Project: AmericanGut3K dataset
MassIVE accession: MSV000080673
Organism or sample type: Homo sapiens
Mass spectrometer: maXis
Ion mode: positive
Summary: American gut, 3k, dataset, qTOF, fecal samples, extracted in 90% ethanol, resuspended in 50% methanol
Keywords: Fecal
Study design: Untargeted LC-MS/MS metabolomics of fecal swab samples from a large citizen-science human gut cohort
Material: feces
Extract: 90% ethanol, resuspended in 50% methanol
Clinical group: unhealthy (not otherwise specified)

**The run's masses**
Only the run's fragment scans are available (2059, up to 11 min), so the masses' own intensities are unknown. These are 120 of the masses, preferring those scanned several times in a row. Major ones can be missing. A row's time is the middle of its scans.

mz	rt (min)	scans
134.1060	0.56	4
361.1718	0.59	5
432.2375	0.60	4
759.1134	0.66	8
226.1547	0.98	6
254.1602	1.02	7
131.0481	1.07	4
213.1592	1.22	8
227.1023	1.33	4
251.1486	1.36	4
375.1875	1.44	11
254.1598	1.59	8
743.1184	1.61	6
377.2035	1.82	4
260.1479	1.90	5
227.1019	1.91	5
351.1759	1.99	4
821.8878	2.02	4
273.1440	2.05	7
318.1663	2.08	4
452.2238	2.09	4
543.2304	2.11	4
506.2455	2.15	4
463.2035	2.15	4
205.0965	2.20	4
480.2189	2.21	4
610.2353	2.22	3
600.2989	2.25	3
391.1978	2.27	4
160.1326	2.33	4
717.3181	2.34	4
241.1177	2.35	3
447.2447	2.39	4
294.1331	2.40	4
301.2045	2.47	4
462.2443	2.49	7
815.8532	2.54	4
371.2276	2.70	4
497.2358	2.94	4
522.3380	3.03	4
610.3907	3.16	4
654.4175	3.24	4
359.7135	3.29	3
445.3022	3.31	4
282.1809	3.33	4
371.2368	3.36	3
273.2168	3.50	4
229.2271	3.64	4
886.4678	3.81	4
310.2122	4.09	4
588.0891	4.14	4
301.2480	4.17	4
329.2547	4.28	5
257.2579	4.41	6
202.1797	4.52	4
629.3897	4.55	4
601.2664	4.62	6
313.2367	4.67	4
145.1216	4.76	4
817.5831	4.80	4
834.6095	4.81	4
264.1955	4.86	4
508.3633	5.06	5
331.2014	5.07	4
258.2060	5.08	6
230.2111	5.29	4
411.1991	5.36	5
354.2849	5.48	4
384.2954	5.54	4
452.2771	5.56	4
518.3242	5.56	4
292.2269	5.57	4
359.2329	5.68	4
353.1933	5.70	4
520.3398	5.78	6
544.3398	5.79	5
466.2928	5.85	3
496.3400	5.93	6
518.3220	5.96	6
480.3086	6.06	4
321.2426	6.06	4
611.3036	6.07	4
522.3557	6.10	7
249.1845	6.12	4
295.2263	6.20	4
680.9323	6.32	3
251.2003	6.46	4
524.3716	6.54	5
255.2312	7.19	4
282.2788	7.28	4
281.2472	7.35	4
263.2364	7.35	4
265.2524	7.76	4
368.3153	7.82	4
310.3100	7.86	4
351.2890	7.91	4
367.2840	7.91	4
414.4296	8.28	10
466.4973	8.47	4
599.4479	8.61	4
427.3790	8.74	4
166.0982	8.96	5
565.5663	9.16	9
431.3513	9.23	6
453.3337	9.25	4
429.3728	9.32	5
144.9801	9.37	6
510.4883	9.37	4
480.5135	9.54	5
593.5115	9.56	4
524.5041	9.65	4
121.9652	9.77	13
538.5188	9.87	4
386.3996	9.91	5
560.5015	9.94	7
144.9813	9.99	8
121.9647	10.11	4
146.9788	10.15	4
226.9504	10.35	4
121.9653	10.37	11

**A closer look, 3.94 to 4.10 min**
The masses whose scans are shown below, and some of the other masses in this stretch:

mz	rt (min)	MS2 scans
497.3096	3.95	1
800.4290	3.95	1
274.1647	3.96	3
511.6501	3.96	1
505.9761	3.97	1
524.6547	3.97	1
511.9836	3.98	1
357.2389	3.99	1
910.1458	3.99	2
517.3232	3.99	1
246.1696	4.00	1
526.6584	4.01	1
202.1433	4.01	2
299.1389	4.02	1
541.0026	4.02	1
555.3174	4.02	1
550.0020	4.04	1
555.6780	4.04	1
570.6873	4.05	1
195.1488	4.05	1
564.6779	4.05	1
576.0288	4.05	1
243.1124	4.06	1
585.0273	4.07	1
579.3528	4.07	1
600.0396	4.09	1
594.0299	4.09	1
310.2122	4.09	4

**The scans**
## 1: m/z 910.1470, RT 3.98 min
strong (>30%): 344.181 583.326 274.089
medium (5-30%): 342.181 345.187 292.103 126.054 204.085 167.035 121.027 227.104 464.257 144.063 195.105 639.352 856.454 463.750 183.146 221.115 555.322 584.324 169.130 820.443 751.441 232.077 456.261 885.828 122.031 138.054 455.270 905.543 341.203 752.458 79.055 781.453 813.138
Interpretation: Ion formula probably C27H43N7O20P3S+.
Peak formulas, by exact mass: m/z 126.054 C6H8NO2+
Candidates for C27H42N7O20P3S [M+H]+, with the chance of each: 3-oxoadipyl-CoA, CC(C)(COP(=O)(O)OP(=O)(O)OCC1OC(n2cnc3c(N)ncnc32)C(O)C1OP(=O)(O)O)C(O)C(=O)NCCC(=O)NCCSC(=O)CC(=O)CCC(=O)O, p=0.34 | something else, p=0.66

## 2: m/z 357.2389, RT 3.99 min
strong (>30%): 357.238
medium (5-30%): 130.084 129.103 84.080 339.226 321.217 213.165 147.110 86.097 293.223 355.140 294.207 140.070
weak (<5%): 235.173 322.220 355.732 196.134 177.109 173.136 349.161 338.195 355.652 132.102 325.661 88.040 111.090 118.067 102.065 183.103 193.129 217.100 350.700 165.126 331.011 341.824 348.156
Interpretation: Ion formula probably C18H33N2O5+. A better scan would help confirm this.

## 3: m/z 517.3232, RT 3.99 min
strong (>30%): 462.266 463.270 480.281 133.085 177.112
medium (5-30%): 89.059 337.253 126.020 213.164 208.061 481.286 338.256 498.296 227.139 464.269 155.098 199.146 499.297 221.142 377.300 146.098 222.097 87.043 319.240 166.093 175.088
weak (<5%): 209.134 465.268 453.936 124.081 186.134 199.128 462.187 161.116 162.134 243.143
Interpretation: By mass alone: 89.059 C4H9O2+, 87.043 C4H7O2+. Commonly read as 89.059 (polyethylene glycol unit), though other structures fit.

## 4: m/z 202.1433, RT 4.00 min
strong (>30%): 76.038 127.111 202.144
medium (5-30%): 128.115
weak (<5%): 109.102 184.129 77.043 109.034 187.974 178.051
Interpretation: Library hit: Capryloylglycine; C10H19NO3; [M+H]+; CCCCCCCC(=O)NCC(=O)O. No standard was run, so an isomer is possible.
Peak formulas, by exact mass: m/z 202.144 C10H20NO3+ precursor | m/z 127.111 C8H15O+ | m/z 76.038 C2H6NO2+

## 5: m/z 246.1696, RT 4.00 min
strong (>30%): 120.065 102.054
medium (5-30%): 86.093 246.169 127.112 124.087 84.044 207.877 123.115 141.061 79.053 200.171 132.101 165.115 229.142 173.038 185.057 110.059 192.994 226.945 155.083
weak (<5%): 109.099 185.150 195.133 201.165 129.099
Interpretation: Ion formula C12H24NO4+; adduct and structure open. Likely class: Carboxylic acids and derivatives.
Peak formulas, by exact mass: m/z 246.169 C12H24NO4+ precursor | m/z 229.142 C12H21O4+ | m/z 132.101 C6H14NO2+ | m/z 127.112 C8H15O+ | m/z 120.065 C4H10NO3+ | m/z 110.059 C6H8NO+ | m/z 102.054 C4H8NO2+ | m/z 84.044 C4H6NO+ | m/z 79.053 C6H7+

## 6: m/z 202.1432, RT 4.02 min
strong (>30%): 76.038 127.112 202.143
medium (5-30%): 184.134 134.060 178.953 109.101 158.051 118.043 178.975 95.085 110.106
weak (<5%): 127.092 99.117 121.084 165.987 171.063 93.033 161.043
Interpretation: [M+H]+ of C10H19NO3; best candidate, uncertain: Capryloylglycine, CCCCCCCC(=O)NCC(=O)O. This spectrum alone may not be enough to confirm it.
Peak formulas, by exact mass: m/z 202.143 C10H20NO3+ precursor | m/z 127.112 C8H15O+ | m/z 109.101 C8H13+ | m/z 99.117 C7H15+ | m/z 95.085 C7H11+ | m/z 93.033 C6H5O+ | m/z 76.038 C2H6NO2+
Candidates for C10H19NO3 [M+H]+, with the chance of each: Capryloylglycine, CCCCCCCC(=O)NCC(=O)O, p=0.59 | something else, p=0.41

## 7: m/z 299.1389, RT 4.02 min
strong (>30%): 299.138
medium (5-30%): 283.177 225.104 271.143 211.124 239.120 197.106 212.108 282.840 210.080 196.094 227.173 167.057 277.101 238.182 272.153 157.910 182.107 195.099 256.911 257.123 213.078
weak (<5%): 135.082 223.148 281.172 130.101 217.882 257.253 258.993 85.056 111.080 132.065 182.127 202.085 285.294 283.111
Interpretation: Ion formula probably C17H19N2O3+.

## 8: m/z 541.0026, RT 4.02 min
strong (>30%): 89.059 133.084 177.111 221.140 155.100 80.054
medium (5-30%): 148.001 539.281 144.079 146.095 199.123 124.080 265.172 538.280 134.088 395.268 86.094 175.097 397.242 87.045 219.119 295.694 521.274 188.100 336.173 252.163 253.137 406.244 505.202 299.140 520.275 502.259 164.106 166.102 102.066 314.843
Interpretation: By mass alone: 146.095 C10H12N+, 89.059 C4H9O2+. Commonly read as 89.059 (polyethylene glycol unit), though other structures fit.

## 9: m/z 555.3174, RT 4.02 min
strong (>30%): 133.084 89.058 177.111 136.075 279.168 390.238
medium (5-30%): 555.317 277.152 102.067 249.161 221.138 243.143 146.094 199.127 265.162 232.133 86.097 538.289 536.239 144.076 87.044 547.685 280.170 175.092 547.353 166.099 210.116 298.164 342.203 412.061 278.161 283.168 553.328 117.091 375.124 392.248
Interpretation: Ion formula probably C30H43N4O6+.
Peak formulas, by exact mass: m/z 555.317 C30H43N4O6+ precursor | m/z 538.289 C30H40N3O6+ | m/z 342.203 C21H28NO3+ | m/z 298.164 C15H24NO5+ | m/z 283.168 C19H23O2+ | m/z 279.168 C15H23N2O3+ | m/z 277.152 C15H21N2O3+ | m/z 265.162 C12H25O6+ | m/z 243.143 C10H19N4O3+ | m/z 232.133 C14H18NO2+ | m/z 144.076 C5H10N3O2+ | m/z 136.075 C8H10NO+ | m/z 117.091 C6H13O2+ | m/z 87.044 C4H7O2+

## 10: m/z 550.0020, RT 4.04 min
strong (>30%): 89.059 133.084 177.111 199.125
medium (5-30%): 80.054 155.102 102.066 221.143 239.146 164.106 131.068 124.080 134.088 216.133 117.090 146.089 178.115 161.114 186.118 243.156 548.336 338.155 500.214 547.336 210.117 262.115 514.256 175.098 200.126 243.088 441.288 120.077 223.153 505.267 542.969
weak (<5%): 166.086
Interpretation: By mass alone: 164.106 C10H14NO+, 89.059 C4H9O2+. Commonly read as 89.059 (polyethylene glycol unit), though other structures fit.

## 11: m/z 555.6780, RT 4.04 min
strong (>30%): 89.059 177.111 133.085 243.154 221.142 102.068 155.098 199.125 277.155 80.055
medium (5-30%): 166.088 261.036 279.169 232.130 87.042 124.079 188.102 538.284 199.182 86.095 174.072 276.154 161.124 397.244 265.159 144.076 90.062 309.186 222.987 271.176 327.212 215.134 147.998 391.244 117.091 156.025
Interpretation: By mass alone: 133.085 C6H13O3+, 117.091 C6H13O2+, 89.059 C4H9O2+, 86.095 C5H12N+. Commonly read as 133.085 (polyethylene glycol unit), 89.059 (polyethylene glycol unit), 86.095 (leucine or isoleucine immonium), though other structures fit.

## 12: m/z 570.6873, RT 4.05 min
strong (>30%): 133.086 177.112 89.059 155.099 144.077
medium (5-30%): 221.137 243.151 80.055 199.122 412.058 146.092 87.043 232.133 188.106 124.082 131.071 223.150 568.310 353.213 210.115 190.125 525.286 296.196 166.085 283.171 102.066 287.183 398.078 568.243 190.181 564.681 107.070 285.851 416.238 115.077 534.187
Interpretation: By mass alone: 133.086 C6H13O3+, 107.070 C4H11O3+, 89.059 C4H9O2+, 87.043 C4H7O2+. Commonly read as 133.086 (polyethylene glycol unit), 89.059 (polyethylene glycol unit), though other structures fit.

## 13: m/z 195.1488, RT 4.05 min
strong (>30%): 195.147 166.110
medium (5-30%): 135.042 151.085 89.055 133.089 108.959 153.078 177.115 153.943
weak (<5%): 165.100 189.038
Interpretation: Ion formula probably C11H19N2O+. This ion alone may not settle the call.

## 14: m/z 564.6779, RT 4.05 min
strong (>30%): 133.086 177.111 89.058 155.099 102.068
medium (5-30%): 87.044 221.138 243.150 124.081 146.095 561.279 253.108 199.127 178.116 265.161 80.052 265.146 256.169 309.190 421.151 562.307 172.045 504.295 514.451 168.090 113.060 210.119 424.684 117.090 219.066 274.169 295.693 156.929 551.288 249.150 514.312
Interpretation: By mass alone: 146.095 C10H12N+, 87.044 C4H7O2+.

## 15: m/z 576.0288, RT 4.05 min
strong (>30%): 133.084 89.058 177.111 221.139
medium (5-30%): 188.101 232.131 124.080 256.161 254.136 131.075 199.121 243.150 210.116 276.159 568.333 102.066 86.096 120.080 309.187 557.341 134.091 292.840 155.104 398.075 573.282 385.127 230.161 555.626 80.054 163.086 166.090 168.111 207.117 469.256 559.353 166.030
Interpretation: By mass alone: 120.080 C8H10N+, 86.096 C5H12N+. Commonly read as 120.080 (phenylalanine immonium), 86.096 (leucine or isoleucine immonium), though other structures fit.

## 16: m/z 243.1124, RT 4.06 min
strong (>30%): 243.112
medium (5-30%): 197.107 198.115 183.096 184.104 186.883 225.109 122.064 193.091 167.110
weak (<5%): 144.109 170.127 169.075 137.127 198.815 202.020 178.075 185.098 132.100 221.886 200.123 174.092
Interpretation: C14H15N2O2+; most likely C14H14N2O2 as [M+H]+. No structure assigned.

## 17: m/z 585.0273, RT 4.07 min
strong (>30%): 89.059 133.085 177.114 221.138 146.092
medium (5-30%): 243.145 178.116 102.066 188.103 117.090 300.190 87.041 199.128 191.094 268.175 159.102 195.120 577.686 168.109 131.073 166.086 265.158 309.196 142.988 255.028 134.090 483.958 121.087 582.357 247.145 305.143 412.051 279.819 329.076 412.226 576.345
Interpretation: By mass alone: 133.085 C6H13O3+, 117.090 C6H13O2+, 89.059 C4H9O2+. Commonly read as 133.085 (polyethylene glycol unit), 89.059 (polyethylene glycol unit), though other structures fit.

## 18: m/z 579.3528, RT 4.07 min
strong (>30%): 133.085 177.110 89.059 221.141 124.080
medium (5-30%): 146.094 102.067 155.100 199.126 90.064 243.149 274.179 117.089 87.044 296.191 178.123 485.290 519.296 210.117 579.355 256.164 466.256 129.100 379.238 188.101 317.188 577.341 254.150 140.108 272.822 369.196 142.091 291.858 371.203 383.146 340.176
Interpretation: Ion formula probably C32H51O9+. A better scan would help confirm this.
Peak formulas, by exact mass: m/z 579.355 C32H51O9+ precursor | m/z 371.203 C19H31O7+ | m/z 317.188 C23H25O+ | m/z 87.044 C4H7O2+

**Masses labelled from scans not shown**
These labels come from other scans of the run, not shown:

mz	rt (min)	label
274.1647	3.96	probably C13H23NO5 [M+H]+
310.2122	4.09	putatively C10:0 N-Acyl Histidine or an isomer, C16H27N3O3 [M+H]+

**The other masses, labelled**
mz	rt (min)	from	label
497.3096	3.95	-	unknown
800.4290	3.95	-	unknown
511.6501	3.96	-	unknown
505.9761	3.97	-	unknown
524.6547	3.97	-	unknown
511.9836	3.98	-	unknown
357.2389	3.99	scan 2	tentatively C18H33N2O5+
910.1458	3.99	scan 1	tentatively C27H43N7O20P3S+
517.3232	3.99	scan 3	unknown
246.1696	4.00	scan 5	C12H24NO4+
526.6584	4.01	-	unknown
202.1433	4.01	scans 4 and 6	putatively Capryloylglycine, C10H19NO3 [M+H]+
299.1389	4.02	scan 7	tentatively C17H19N2O3+
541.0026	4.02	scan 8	unknown
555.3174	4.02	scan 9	tentatively C30H43N4O6+
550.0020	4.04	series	likely a PEG-type polymer or detergent, one of a series 44.026 Da apart in neutral mass
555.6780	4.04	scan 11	unknown
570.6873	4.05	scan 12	unknown
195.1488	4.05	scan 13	tentatively C11H19N2O+
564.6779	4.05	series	likely a PEG-type polymer or detergent, one of a series 44.026 Da apart in neutral mass
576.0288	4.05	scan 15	unknown
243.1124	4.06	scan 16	probably C14H14N2O2 [M+H]+
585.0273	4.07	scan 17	unknown
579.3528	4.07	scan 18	tentatively C32H51O9+, in a PEG-type series, so probably a contaminant
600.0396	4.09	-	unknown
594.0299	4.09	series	likely a PEG-type polymer or detergent, one of a series 44.026 Da apart in neutral mass